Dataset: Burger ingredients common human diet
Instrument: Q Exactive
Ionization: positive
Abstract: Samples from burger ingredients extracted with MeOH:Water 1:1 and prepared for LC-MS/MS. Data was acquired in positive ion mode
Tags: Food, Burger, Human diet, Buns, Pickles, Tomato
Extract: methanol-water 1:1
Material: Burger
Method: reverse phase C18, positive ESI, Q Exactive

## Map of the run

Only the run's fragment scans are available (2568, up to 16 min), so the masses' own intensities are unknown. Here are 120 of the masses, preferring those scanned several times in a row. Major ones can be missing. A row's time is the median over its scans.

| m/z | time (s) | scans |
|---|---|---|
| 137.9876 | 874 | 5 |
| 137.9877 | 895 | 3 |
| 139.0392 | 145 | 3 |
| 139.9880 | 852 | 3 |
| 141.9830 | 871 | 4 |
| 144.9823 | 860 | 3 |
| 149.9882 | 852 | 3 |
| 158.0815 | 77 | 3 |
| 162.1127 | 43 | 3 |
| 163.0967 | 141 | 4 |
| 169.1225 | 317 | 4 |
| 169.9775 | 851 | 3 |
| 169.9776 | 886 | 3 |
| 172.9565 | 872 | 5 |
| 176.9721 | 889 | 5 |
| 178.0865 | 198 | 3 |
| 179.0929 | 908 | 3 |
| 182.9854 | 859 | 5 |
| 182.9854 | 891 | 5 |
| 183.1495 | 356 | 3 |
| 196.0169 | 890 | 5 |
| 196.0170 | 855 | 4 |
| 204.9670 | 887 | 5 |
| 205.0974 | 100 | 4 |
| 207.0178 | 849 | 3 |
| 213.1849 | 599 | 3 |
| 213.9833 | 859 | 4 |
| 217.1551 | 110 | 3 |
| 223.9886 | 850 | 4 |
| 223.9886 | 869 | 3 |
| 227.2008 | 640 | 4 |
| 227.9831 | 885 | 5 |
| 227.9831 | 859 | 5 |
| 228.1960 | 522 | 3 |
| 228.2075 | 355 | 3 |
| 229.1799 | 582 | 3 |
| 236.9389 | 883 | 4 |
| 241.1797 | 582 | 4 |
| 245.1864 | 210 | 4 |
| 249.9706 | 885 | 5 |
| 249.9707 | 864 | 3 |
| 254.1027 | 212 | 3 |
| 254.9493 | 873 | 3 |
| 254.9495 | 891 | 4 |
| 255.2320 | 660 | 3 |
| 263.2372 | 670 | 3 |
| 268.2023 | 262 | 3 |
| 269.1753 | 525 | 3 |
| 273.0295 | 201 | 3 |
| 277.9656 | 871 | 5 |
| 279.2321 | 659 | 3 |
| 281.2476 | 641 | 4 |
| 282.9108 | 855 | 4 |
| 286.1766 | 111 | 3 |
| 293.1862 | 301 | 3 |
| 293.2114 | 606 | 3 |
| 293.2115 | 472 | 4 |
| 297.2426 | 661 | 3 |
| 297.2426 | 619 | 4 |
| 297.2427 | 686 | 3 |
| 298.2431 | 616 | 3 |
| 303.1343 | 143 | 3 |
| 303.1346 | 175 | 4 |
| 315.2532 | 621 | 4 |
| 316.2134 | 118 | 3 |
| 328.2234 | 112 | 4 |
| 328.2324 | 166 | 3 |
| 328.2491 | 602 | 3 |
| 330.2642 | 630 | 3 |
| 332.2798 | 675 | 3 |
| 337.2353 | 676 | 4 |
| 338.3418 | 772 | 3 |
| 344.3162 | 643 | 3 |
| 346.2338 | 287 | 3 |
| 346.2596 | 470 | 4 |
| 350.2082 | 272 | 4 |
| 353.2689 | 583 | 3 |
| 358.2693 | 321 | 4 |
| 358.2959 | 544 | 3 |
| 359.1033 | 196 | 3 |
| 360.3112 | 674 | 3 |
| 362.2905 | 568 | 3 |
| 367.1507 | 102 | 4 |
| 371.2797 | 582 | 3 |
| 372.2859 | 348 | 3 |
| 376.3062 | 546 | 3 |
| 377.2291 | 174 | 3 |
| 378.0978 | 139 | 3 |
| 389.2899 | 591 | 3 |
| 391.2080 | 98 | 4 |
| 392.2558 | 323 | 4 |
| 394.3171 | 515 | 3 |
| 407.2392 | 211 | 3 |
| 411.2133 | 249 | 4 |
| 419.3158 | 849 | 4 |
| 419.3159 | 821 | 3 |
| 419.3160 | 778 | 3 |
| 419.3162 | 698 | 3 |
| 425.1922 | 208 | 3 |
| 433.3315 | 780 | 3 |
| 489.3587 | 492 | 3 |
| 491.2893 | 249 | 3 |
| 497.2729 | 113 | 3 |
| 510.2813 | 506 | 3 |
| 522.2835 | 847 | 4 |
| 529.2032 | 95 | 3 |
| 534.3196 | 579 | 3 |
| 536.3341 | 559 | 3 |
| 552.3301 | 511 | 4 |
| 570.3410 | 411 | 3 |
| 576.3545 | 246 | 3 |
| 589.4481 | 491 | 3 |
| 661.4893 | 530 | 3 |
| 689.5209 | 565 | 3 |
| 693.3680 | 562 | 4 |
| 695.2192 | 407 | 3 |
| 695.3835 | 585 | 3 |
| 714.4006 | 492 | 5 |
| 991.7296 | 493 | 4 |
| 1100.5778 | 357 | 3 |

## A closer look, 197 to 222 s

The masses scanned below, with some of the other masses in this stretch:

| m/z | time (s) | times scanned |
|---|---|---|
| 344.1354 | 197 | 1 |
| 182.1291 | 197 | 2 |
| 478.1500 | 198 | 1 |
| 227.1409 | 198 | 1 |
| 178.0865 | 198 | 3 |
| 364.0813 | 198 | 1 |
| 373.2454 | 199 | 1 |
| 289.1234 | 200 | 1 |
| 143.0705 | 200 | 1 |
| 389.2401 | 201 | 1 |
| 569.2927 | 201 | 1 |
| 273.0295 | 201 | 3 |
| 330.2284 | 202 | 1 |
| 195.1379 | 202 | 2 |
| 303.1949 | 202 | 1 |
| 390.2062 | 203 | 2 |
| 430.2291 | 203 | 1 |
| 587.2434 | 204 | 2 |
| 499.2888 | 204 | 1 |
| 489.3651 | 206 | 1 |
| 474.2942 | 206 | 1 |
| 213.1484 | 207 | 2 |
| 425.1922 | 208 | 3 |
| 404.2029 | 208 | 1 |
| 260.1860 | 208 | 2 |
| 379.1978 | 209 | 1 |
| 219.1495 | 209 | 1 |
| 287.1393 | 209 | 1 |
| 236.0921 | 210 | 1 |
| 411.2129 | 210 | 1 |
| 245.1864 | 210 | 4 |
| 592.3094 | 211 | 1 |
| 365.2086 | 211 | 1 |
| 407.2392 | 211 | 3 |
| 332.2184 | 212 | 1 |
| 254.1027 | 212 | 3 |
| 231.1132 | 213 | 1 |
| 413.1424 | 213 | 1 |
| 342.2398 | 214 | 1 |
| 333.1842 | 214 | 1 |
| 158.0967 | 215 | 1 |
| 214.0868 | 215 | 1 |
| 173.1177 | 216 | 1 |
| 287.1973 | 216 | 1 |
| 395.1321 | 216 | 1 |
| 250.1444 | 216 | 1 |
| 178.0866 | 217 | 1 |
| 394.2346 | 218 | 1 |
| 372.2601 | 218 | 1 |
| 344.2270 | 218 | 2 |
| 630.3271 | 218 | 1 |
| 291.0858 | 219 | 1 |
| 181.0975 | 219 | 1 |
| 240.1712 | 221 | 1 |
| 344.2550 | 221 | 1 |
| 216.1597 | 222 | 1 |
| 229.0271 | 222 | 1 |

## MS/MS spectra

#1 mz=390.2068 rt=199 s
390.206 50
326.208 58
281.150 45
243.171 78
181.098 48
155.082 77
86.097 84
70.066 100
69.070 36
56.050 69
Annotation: Ion C17H32N3O5S+, likely [M+H]+ of C17H31N3O5S; structure open. Likely class: Polypeptides.
Peak assignments:
- 56.050 = C3H6N+
- 69.070 = C5H9+
- 70.066 = C4H8N+
- 86.097 = C5H12N+
- 155.082 = C7H11N2O2+
- 181.098 = C9H13N2O2+
- 243.171 = C12H23N2O3+ loss of C5H9NO2S
- 281.150 = C14H21N2O4+
- 326.208 = C16H28N3O4+ loss of CH4OS
- 390.206 = precursor

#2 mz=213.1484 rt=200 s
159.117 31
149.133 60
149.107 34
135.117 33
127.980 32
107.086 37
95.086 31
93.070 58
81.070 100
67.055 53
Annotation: The ion is C12H21O3+.
Peak assignments:
- 67.055 = C5H7+ loss of C7H14O3
- 81.070 = C6H9+ loss of C6H12O3
- 93.070 = C7H9+ loss of C5H12O3
- 95.086 = C7H11+ loss of C5H10O3
- 107.086 = C8H11+ loss of C4H10O3
- 135.117 = C10H15+ loss of C2H6O3
- 149.133 = C11H17+ loss of CH2O2 + H2O
- 159.117 = C12H15+ loss of 3 H2O

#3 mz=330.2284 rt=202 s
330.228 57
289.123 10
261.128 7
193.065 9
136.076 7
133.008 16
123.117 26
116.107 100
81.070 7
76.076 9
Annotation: Ion C17H32NO5+, likely [M+H]+ of C17H31NO5; structure open. Likely class: Fatty Acyls.
Possible structures for C17H31NO5 [M+H]+ (probability):
- 0.09 COCCN1C(C)(C)CC(OC(=O)CCCC(=O)O)CC1(C)C (in silico)
- 0.06 COCCN1C(C)(C)CC(OC(=O)CCC(=O)OC)CC1(C)C (in silico)
- 0.85 something else
Peak assignments:
- 76.076 = C3H10NO+
- 81.070 = C6H9+
- 116.107 = C6H14NO+
- 123.117 = C9H15+
- 136.076 = C8H10NO+
- 330.228 = precursor

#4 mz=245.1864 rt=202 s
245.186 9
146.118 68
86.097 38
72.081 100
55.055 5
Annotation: The ion is C12H25N2O3+. Likely class: Carboxylic acids and derivatives.
Peak assignments:
- 55.055 = C4H7+ loss of C8H18N2O3
- 72.081 = C4H10N+ loss of C8H15NO3
- 86.097 = C5H12N+ loss of C7H13NO3
- 146.118 = C7H16NO2+ loss of C5H9NO
- 245.186 = precursor

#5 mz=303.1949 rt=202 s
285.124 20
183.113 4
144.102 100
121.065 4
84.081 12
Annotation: By mass alone: 84.081 C5H10N+. No confident formula. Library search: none.

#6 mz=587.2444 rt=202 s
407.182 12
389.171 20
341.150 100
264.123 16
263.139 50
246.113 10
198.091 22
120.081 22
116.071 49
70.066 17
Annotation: Losses from the precursor: C6H12O6 to 407.182, C12H20O10 to 263.139. By mass alone: 120.081 C8H10N+, 116.071 C5H10NO2+, 70.066 C4H8N+. Possible markers: 120.081 (phenylalanine immonium), 70.066 (proline immonium). No confident formula. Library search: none.

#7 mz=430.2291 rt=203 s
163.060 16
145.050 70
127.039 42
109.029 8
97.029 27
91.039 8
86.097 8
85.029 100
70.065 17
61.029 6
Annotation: Ion C17H36NO11+, likely [M+NH4]+ of C17H32O11; structure open. Likely class: Fatty Acyls.
Possible structures for C17H32O11 [M+NH4]+ (probability):
- 0.06 CCCCCOC1OC(CO)C(OC2OC(CO)C(O)C(O)C2O)C(O)C1O
- 0.04 CCCC(C)OC1OC(COC2OC(CO)C(O)C(O)C2O)C(O)C(O)C1O
- 0.03 Isopentyl gentiobioside, CC(C)CCOC1OC(COC2OC(CO)C(O)C(O)C2O)C(O)C(O)C1O
- 0.87 something else
Peak assignments:
- 61.029 = C2H5O2+
- 85.029 = C4H5O2+
- 91.039 = C3H7O3+
- 97.029 = C5H5O2+
- 109.029 = C6H5O2+
- 127.039 = C6H7O3+
- 145.050 = C6H9O4+
- 163.060 = C6H11O5+

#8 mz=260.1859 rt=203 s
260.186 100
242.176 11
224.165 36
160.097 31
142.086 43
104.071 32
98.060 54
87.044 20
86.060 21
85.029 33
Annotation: The ion is C13H26NO4+.
Peak assignments:
- 85.029 = C4H5O2+ loss of C9H21NO2
- 86.060 = C4H8NO+ loss of C9H18O3
- 87.044 = C4H7O2+ loss of C9H19NO2
- 98.060 = C5H8NO+ loss of C8H18O3
- 104.071 = C4H10NO2+ loss of C9H16O2
- 142.086 = C7H12NO2+ loss of C6H14O2
- 160.097 = C7H14NO3+ loss of C6H12O
- 224.165 = C13H22NO2+ loss of 2 H2O
- 242.176 = C13H24NO3+ loss of H2O
- 260.186 = precursor

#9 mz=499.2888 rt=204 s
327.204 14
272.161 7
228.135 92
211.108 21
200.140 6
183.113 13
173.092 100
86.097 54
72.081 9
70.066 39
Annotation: Ion C22H39N6O7+, likely [M+H]+ of C22H38N6O7; structure open. Likely class: Polypeptides.
Peak assignments:
- 70.066 = C4H8N+
- 72.081 = C4H10N+
- 86.097 = C5H12N+
- 173.092 = C7H13N2O3+
- 183.113 = C9H15N2O2+
- 200.140 = C9H18N3O2+
- 211.108 = C10H15N2O3+
- 228.135 = C10H18N3O3+
- 272.161 = C12H22N3O4+
- 327.204 = C15H27N4O4+ loss of C7H12N2O3

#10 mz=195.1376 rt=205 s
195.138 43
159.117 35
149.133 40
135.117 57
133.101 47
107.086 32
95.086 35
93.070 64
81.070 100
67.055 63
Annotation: The ion is C12H19O2+.
Peak assignments:
- 67.055 = C5H7+ loss of C7H12O2
- 81.070 = C6H9+ loss of C6H10O2
- 93.070 = C7H9+ loss of C5H10O2
- 95.086 = C7H11+ loss of C5H8O2
- 107.086 = C8H11+ loss of C4H8O2
- 133.101 = C10H13+ loss of C2H6O2
- 135.117 = C10H15+ loss of C2H4O2
- 149.133 = C11H17+ loss of CH2O2
- 159.117 = C12H15+ loss of 2 H2O
- 195.138 = precursor

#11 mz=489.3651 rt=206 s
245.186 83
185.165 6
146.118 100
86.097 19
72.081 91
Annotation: The ion is C24H49N4O6+. Likely class: Carboxylic acids and derivatives.
Peak assignments:
- 72.081 = C4H10N+
- 86.097 = C5H12N+
- 146.118 = C7H16NO2+
- 185.165 = C10H21N2O+
- 245.186 = C12H25N2O3+

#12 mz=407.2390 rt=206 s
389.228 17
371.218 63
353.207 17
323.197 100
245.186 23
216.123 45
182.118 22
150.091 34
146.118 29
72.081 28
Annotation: Formula only (level 4): C18H34N2O8, [M+H]+.
Peak assignments:
- 72.081 = C4H10N+
- 146.118 = C7H16NO2+
- 150.091 = C9H12NO+
- 182.118 = C10H16NO2+
- 216.123 = C10H18NO4+ loss of C8H17NO4
- 245.186 = C12H25N2O3+ loss of C6H10O5
- 323.197 = C17H27N2O4+
- 353.207 = C18H29N2O5+ loss of 3 H2O
- 371.218 = C18H31N2O6+ loss of 2 H2O
- 389.228 = C18H33N2O7+ loss of H2O

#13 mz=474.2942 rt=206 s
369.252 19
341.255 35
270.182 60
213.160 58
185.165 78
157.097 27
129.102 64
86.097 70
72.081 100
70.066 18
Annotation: By mass alone: 157.097 C7H13N2O2+, 129.102 C6H13N2O+, 86.097 C5H12N+, 72.081 C4H10N+, 70.066 C4H8N+. Possible markers: 86.097 (leucine or isoleucine immonium), 70.066 (proline immonium). No confident formula. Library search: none.

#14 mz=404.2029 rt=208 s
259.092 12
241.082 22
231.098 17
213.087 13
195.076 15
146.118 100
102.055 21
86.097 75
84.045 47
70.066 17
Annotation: Ion C17H30N3O8+, likely [M+H]+ of C17H29N3O8; structure open. Likely class: Polypeptides.
Possible structures for C17H29N3O8 [M+H]+ (probability):
- 0.16 COC(=O)C(CC(C)C)NC(=O)C(CCC(=O)O)NC(=O)C(N)CCC(=O)O (in silico)
- 0.04 CCC(C)C(NC(=O)C(CCC(=O)O)NC(=O)C(N)CCC(=O)O)C(=O)OC (in silico)
- 0.80 something else
Peak assignments:
- 70.066 = C4H8N+
- 84.045 = C4H6NO+
- 86.097 = C5H12N+
- 102.055 = C4H8NO2+
- 146.118 = C7H16NO2+
- 195.076 = C9H11N2O3+
- 213.087 = C9H13N2O4+ loss of C8H17NO4
- 231.098 = C9H15N2O5+ loss of C8H15NO3
- 241.082 = C10H13N2O5+ loss of C7H17NO3
- 259.092 = C10H15N2O6+ loss of C7H15NO2

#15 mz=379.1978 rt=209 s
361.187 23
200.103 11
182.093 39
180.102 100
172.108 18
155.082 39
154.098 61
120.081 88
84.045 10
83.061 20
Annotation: Ion C18H27N4O5+, likely [M+H]+ of C18H26N4O5; structure open.
Possible structures for C18H26N4O5 [M+H]+ (probability):
- 0.25 COC(=O)C(Cc1ccccc1)NC(=O)C(C)NC(=O)C(N)CCC(N)=O (in silico)
- 0.75 something else
Peak assignments:
- 83.061 = C4H7N2+
- 84.045 = C4H6NO+
- 120.081 = C8H10N+
- 154.098 = C7H12N3O+
- 155.082 = C7H11N2O2+
- 172.108 = C7H14N3O2+
- 180.102 = C10H14NO2+ loss of C8H13N3O3
- 182.093 = C8H12N3O2+ loss of C10H15NO3
- 200.103 = C8H14N3O3+ loss of C10H13NO2
- 361.187 = C18H25N4O4+ loss of H2O

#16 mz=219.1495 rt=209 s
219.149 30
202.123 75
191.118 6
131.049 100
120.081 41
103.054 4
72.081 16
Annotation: Tentatively Cinnamoyl putrescin, NCCCCNC(=O)C=Cc1ccccc1 (C13H18N2O, [M+H]+). Likely class: Cinnamic acids and derivatives.
Possible structures for C13H18N2O [M+H]+ (probability):
- 0.66 Cinnamoyl putrescin, NCCCCNC(=O)C=Cc1ccccc1
- 0.34 something else
Peak assignments:
- 72.081 = C4H10N+ loss of C9H9NO
- 103.054 = C8H7+ loss of C5H12N2O
- 120.081 = C8H10N+ loss of C5H9NO
- 131.049 = C9H7O+ loss of C4H12N2
- 191.118 = C11H15N2O+ loss of C2H4
- 202.123 = C13H16NO+ loss of NH3
- 219.149 = precursor

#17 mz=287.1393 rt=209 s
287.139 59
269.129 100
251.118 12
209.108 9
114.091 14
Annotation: Ion C16H19N2O3+, likely [M+H]+ of C16H18N2O3; structure open. Likely class: Harmala alkaloids.
Possible structures for C16H18N2O3 [M+H]+ (probability):
- 0.11 OCC(O)C(O)CCc1nccc2c1[nH]c1ccccc12 (in silico)
- 0.89 something else
Peak assignments:
- 114.091 = C6H12NO+ loss of C10H7NO2
- 209.108 = C14H13N2+ loss of C2H6O3
- 251.118 = C16H15N2O+ loss of 2 H2O
- 269.129 = C16H17N2O2+ loss of H2O
- 287.139 = precursor

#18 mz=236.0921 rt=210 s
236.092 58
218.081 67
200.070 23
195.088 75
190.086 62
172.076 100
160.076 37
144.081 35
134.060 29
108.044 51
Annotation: The ion is C12H14NO4+.
Peak assignments:
- 108.044 = C6H6NO+ loss of C6H8O3
- 134.060 = C8H8NO+ loss of C4H6O3
- 144.081 = C10H10N+ loss of C2H4O4
- 160.076 = C10H10NO+ loss of C2H4O3
- 172.076 = C11H10NO+ loss of CH2O2 + H2O
- 190.086 = C11H12NO2+ loss of CH2O2
- 200.070 = C12H10NO2+ loss of 2 H2O
- 218.081 = C12H12NO3+ loss of H2O
- 236.092 = precursor

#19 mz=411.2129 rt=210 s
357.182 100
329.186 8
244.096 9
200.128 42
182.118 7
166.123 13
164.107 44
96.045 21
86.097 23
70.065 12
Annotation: Ion C20H31N2O7+, likely [M+H]+ of C20H30N2O7; structure open. Likely class: Carboxylic acids and derivatives.
Peak assignments:
- 70.065 = C4H8N+
- 86.097 = C5H12N+
- 96.045 = C5H6NO+
- 164.107 = C10H14NO+
- 166.123 = C10H16NO+
- 182.118 = C10H16NO2+
- 200.128 = C10H18NO3+
- 329.186 = C19H25N2O3+
- 357.182 = C20H25N2O4+ loss of 3 H2O

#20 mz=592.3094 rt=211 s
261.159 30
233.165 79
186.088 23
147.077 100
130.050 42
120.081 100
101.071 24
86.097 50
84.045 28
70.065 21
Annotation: By mass alone: 147.077 C5H11N2O3+, 130.050 C5H8NO3+, 120.081 C8H10N+, 101.071 C4H9N2O+, 86.097 C5H12N+, 84.045 C4H6NO+, 70.065 C4H8N+. Possible markers: 120.081 (phenylalanine immonium), 86.097 (leucine or isoleucine immonium), 84.045 (glutamate or glutamine fragment). No confident formula. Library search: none.

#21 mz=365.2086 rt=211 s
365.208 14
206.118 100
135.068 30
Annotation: Ion C19H29N2O5+, likely [M+H]+ of C19H28N2O5; structure open. Likely class: Carboxylic acids and derivatives.
Peak assignments:
- 135.068 = C8H9NO+•
- 206.118 = C12H16NO2+ loss of C7H13NO3
- 365.208 = precursor

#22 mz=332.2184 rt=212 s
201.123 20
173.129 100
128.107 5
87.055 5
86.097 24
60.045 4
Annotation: Ion C15H30N3O5+, likely [M+H]+ of C15H29N3O5; structure open. Likely class: Carboxylic acids and derivatives.
Possible structures for C15H29N3O5 [M+H]+ (probability):
- 0.16 Ser-Ile-Ile, CCC(C)C(NC(=O)C(NC(=O)C(N)CO)C(C)CC)C(=O)O
- 0.10 Ser-Ile-Leu, CCC(C)C(NC(=O)C(N)CO)C(=O)NC(CC(C)C)C(=O)O
- 0.04 Ser-Leu-Leu, CC(C)CC(NC(=O)C(CC(C)C)NC(=O)C(N)CO)C(=O)O
- 0.04 Ser-Leu-Ile, CCC(C)C(NC(=O)C(CC(C)C)NC(=O)C(N)CO)C(=O)O
- 0.66 something else
Peak assignments:
- 60.045 = C2H6NO+
- 86.097 = C5H12N+
- 87.055 = C3H7N2O+
- 128.107 = C7H14NO+
- 173.129 = C8H17N2O2+ loss of C7H13NO3
- 201.123 = C9H17N2O3+ loss of C6H13NO2

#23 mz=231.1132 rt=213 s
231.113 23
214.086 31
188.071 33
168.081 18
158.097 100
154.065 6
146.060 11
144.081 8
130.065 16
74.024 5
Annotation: C13H14N2O2, seen as [M+H]+. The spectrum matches Tetrahydroharman-3-carboxylic acid, CC1NC(C(=O)O)Cc2c1[nH]c1ccccc21 (MSI level 2). Isomers are not excluded. Compound class: Harmala alkaloids.
Peak assignments:
- 74.024 = C2H4NO2+ loss of C11H11N
- 130.065 = C9H8N+ indolylmethyl (quinolinium)
- 144.081 = C10H10N+ loss of C3H5NO2
- 146.060 = C9H8NO+ loss of C4H7NO
- 154.065 = C11H8N+ loss of C2H7NO2
- 158.097 = C11H12N+ loss of C2H3NO2
- 168.081 = C12H10N+ loss of CH5NO2
- 188.071 = C11H10NO2+ loss of C2H5N
- 214.086 = C13H12NO2+ loss of NH3
- 231.113 = precursor

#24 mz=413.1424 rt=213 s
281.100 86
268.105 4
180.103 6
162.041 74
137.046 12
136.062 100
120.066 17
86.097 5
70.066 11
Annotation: Likely N6-Threonylcarbamoyladenosine, CC(O)C(NC(=O)Nc1ncnc2c1ncn2C1OC(CO)C(O)C1O)C(=O)O (C15H20N6O8, [M+H]+). Likely class: Purine nucleosides.
Possible structures for C15H20N6O8 [M+H]+ (probability):
- 0.75 N6-Threonylcarbamoyladenosine, CC(O)C(NC(=O)Nc1ncnc2c1ncn2C1OC(CO)C(O)C1O)C(=O)O
- 0.25 something else
Peak assignments:
- 70.066 = C4H8N+
- 86.097 = C5H12N+
- 120.066 = C4H10NO3+ (*NC(C(=O)O)C(C)O)
- 136.062 = C5H6N5+ protonated adenine
- 137.046 = C5H5N4O+
- 162.041 = C6H4N5O+
- 180.103 = C10H14NO2+
- 268.105 = C10H14N5O4+ (*Nc1ncnc2c1ncn2C1OC(CO)C(O)C1O)
- 281.100 = C10H13N6O4+ (*n1cnc2c(NC(=O)NC(C(=O)O)C(C)O)ncnc21)

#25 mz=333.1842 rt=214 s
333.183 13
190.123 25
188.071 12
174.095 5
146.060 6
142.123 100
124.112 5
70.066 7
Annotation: By mass alone: 142.123 C8H16NO+, 70.066 C4H8N+. Formula candidates: C15H29N2O4S+, score 0.38. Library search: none.

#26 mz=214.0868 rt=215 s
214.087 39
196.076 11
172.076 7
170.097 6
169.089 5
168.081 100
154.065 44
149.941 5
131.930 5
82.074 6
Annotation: Comes out with scan 23, and together they fit one molecule, C13H14N2O2, as [M+H]+ there and [M+H-NH3]+ here. So this ion is probably C13H12NO2+.
Peak assignments:
- 154.065 = C11H8N+ loss of C2H4O2
- 168.081 = C12H10N+ loss of CH2O2
- 170.097 = C12H12N+ loss of CO2
- 172.076 = C11H10NO+ loss of C2H2O
- 196.076 = C13H10NO+ loss of H2O
- 214.087 = precursor

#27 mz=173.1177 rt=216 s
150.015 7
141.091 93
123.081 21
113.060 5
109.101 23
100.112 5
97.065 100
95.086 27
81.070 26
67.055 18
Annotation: The ion is C9H17O3+.
Peak assignments:
- 67.055 = C5H7+ loss of C4H10O3
- 81.070 = C6H9+ loss of C3H8O3
- 95.086 = C7H11+ loss of C2H6O3
- 97.065 = C6H9O+ loss of C3H8O2
- 109.101 = C8H13+ loss of CH2O2 + H2O
- 113.060 = C6H9O2+ loss of C3H8O
- 123.081 = C8H11O+
- 141.091 = C8H13O2+ loss of CH4O

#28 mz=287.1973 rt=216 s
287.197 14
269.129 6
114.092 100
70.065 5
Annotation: Ion C14H27N2O4+, likely [M+H]+ of C14H26N2O4; structure open. Likely class: Carboxylic acids and derivatives.
Possible structures for C14H26N2O4 [M+H]+ (probability):
- 0.16 COC(=O)CCCCCNC(=O)CCCCCNC=O (in silico)
- 0.84 something else
Peak assignments:
- 70.065 = C4H8N+
- 114.092 = C6H12NO+ loss of C8H15NO3
- 287.197 = precursor

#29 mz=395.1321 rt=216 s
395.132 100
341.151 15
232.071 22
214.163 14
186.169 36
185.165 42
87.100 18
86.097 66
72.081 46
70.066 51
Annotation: By mass alone: 86.097 C5H12N+, 72.081 C4H10N+, 70.066 C4H8N+. Possible markers: 86.097 (leucine or isoleucine immonium), 70.066 (proline immonium). No confident formula. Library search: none.

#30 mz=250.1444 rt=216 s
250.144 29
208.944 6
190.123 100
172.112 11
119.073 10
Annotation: The ion is C14H20NO3+. Likely class: Carboxylic acids and derivatives.
Peak assignments:
- 172.112 = C12H14N+ loss of C2H6O3
- 190.123 = C12H16NO+ loss of C2H4O2
- 250.144 = precursor

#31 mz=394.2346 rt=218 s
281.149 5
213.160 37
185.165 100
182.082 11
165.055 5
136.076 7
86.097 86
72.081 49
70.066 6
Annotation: Tentatively Leu-Val-Tyr, CC(C)CC(N)C(=O)NC(C(=O)NC(Cc1ccc(O)cc1)C(=O)O)C(C)C or a related isomer (C20H31N3O5, [M+H]+). Likely class: Polypeptides.
Possible structures for C20H31N3O5 [M+H]+ (probability):
- 0.41 Leu-Val-Tyr, CC(C)CC(N)C(=O)NC(C(=O)NC(Cc1ccc(O)cc1)C(=O)O)C(C)C
- 0.12 Ile-Val-Tyr, CCC(C)C(N)C(=O)NC(C(=O)NC(Cc1ccc(O)cc1)C(=O)O)C(C)C
- 0.47 something else
Peak assignments:
- 70.066 = C4H8N+
- 72.081 = C4H10N+
- 86.097 = C5H12N+
- 136.076 = C8H10NO+
- 165.055 = C9H9O3+
- 182.082 = C9H12NO3+
- 185.165 = C10H21N2O+
- 213.160 = C11H21N2O2+ loss of C9H11NO3
- 281.149 = C14H21N2O4+ loss of C6H11NO

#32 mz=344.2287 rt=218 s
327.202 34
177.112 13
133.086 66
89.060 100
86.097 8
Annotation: Best structure, with high confidence: heptaethylene glycol, OCCOCCOCCOCCOCCOCCOCCO (C14H30O8, [M+NH4]+). Likely class: Organooxygen compounds.
Possible structures for C14H30O8 [M+NH4]+ (probability):
- 0.96 heptaethylene glycol, OCCOCCOCCOCCOCCOCCOCCO
- 0.04 something else
Peak assignments:
- 89.060 = C4H9O2+ (*CCOCCO)
- 133.086 = C6H13O3+ (*CCOCCOCCO)
- 177.112 = C8H17O4+ (*CCOCCOCCOCCO)
- 327.202 = C14H31O8+ loss of NH3

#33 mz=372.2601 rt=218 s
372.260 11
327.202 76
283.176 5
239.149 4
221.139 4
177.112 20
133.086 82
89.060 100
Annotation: Ion C16H38NO8+, likely [M+NH4]+ of C16H34O8; structure open. Likely class: Organooxygen compounds.
Possible structures for C16H34O8 [M+NH4]+ (probability):
- 0.20 CCOCCOCCOCCOCCOCCOCCOCCO
- 0.80 something else
Peak assignments:
- 89.060 = C4H9O2+
- 133.086 = C6H13O3+
- 177.112 = C8H17O4+
- 239.149 = C10H23O6+ loss of C6H15NO2
- 283.176 = C12H27O7+ loss of C4H11NO
- 327.202 = C14H31O8+ loss of C2H7N
- 372.260 = precursor

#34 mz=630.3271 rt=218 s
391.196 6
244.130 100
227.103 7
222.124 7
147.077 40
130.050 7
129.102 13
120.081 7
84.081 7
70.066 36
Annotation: Ion C30H44N7O8+, likely [M+H]+ of C30H43N7O8; structure open. Likely class: Polypeptides.
Possible structures for C30H43N7O8 [M+H]+ (probability):
- 0.23 NCCCCC(NC(=O)C1CCC(=O)N1)C(=O)NC(Cc1ccccc1)C(=O)N1CCCC1C(=O)NC(CCC(N)=O)C(=O)O (in silico)
- 0.77 something else
Peak assignments:
- 70.066 = C4H8N+
- 84.081 = C5H10N+
- 120.081 = C8H10N+
- 129.102 = C6H13N2O+
- 130.050 = C5H8NO3+
- 147.077 = C5H11N2O3+
- 222.124 = C11H16N3O2+
- 227.103 = C10H15N2O4+
- 244.130 = C10H18N3O4+

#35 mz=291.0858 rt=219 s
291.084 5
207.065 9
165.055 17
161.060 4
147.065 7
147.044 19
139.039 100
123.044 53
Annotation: C15H14O6, seen as [M+H]+. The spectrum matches epicatechin, Oc1cc(O)c2c(c1)OC(c1ccc(O)c(O)c1)C(O)C2 (MSI level 2). Ambiguous: 3`,4,4`,5,7-Pentahydroxyflavan (Oc1cc(O)c2c(c1)OC(c1ccc(O)c(O)c1)CC2O) fits too. Class: Phenylpropanoids and polyketides / Flavonoids.
Peak assignments:
- 123.044 = C7H7O2+ loss of C8H8O4
- 139.039 = C7H7O3+ loss of C8H8O3
- 147.044 = C9H7O2+ loss of C6H8O4
- 161.060 = C10H9O2+ loss of C5H6O4
- 165.055 = C9H9O3+ loss of C6H6O3
- 207.065 = C11H11O4+ loss of C4H4O2
- 291.084 = precursor

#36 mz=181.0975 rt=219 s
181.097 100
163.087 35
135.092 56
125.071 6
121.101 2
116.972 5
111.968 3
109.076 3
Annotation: The ion is C9H13N2O2+.
Peak assignments:
- 109.076 = C6H9N2+ loss of C3H4O2
- 125.071 = C6H9N2O+ loss of C3H4O
- 135.092 = C8H11N2+ loss of CH2O2
- 163.087 = C9H11N2O+ loss of H2O
- 181.097 = precursor

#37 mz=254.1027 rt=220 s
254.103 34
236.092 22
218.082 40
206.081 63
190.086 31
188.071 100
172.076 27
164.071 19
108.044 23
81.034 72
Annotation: Ion C12H16NO5+, likely [M+H]+ of C12H15NO5; structure open.
Possible structures for C12H15NO5 [M+H]+ (probability):
- 0.27 O=Cc1ccc2n1CC1(CC(O)C(CO)O1)OC2
- 0.15 O=Cc1ccc2n1CC1(CC(O)C(O)CO1)OC2
- 0.05 O=Cc1ccc2n1CC1(CC2)OC(O)C(CO)O1
- 0.53 something else
Peak assignments:
- 81.034 = C5H5O+ loss of C7H11NO4
- 108.044 = C6H6NO+ loss of C6H10O4
- 164.071 = C9H10NO2+ loss of C3H6O3
- 172.076 = C11H10NO+
- 188.071 = C11H10NO2+
- 190.086 = C11H12NO2+ loss of CH2O2 + H2O
- 206.081 = C11H12NO3+ loss of CH4O2
- 218.082 = C12H12NO3+ loss of 2 H2O
- 236.092 = C12H14NO4+ loss of H2O
- 254.103 = precursor

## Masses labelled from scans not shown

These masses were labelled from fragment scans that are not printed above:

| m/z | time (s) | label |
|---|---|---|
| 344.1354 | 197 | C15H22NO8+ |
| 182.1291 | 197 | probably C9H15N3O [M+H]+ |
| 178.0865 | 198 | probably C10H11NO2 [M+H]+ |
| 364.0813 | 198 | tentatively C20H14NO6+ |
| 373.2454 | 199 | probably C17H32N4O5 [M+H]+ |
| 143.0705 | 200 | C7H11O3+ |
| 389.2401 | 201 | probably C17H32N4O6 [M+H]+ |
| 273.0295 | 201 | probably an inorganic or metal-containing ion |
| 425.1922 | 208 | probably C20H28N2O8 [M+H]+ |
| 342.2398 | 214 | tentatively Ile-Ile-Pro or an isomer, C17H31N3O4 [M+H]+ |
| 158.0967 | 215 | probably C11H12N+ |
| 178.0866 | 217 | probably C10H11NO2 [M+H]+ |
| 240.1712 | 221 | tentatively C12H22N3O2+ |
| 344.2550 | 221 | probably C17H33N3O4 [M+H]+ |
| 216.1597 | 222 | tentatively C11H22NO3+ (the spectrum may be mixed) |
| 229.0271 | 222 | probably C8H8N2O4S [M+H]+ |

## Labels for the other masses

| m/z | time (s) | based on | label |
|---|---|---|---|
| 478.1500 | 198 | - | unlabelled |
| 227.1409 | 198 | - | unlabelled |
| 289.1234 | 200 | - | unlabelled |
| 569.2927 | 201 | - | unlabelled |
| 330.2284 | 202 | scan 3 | probably C17H31NO5 [M+H]+ |
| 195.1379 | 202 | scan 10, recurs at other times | C12H19O2+ (perhaps background, or a peak's tail) |
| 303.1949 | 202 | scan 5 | unlabelled |
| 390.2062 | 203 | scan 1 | probably C17H31N3O5S [M+H]+ |
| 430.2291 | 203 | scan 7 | probably C17H32O11 [M+NH4]+ |
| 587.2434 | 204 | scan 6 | unlabelled |
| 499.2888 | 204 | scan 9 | probably C22H38N6O7 [M+H]+ |
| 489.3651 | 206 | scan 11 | C24H49N4O6+ |
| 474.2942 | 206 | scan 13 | unlabelled |
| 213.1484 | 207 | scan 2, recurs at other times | C12H21O3+ (perhaps background, or a peak's tail) |
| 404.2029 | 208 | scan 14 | probably C17H29N3O8 [M+H]+ |
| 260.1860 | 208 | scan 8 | C13H26NO4+ |
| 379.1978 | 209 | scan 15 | probably C18H26N4O5 [M+H]+ |
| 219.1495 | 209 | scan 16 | tentatively Cinnamoyl putrescin, C13H18N2O [M+H]+ |
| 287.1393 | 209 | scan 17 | probably C16H18N2O3 [M+H]+ |
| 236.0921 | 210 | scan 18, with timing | probably [M+H-H2O]+ of the molecule that gives 254.1027 (C12H15NO5) |
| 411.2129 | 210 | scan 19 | probably C20H30N2O7 [M+H]+ |
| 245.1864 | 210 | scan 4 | C12H25N2O3+ |
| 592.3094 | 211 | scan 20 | unlabelled |
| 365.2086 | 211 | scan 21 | probably C19H28N2O5 [M+H]+ |
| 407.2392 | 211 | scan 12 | probably C18H34N2O8 [M+H]+ |
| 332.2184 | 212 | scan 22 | probably C15H29N3O5 [M+H]+ |
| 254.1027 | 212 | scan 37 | probably C12H15NO5 [M+H]+ |
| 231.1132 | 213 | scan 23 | putatively Tetrahydroharman-3-carboxylic acid, C13H14N2O2 [M+H]+ |
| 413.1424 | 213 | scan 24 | likely N6-Threonylcarbamoyladenosine, C15H20N6O8 [M+H]+ |
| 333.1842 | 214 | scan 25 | unlabelled |
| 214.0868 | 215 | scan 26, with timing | probably [M+H-NH3]+ of the molecule that gives 231.1132 (putatively Tetrahydroharman-3-carboxylic acid) |
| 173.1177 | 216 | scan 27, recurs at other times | C9H17O3+ (perhaps background, or a peak's tail) |
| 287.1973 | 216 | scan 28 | probably C14H26N2O4 [M+H]+ |
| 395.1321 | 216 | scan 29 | unlabelled |
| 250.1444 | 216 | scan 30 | C14H20NO3+ |
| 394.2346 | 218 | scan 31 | tentatively Leu-Val-Tyr or an isomer, C20H31N3O5 [M+H]+ |
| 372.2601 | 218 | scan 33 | probably C16H34O8 [M+NH4]+, in a PEG-type series, so probably a contaminant |
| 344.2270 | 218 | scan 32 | heptaethylene glycol, C14H30O8 [M+NH4]+, usually a lab contaminant |
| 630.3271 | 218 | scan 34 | probably C30H43N7O8 [M+H]+ |
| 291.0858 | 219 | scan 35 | putatively epicatechin or an isomer, C15H14O6 [M+H]+ |
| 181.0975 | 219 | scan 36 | C9H13N2O2+ |

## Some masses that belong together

- At 212 s, 2 masses probably come from one molecule, C12H15NO5: 254.1027 [M+H]+ and 236.0921 [M+H-H2O]+.
- At 213 s, 2 masses probably come from one molecule, putatively Tetrahydroharman-3-carboxylic acid (C13H14N2O2): 231.1132 [M+H]+ and 214.0868 [M+H-NH3]+.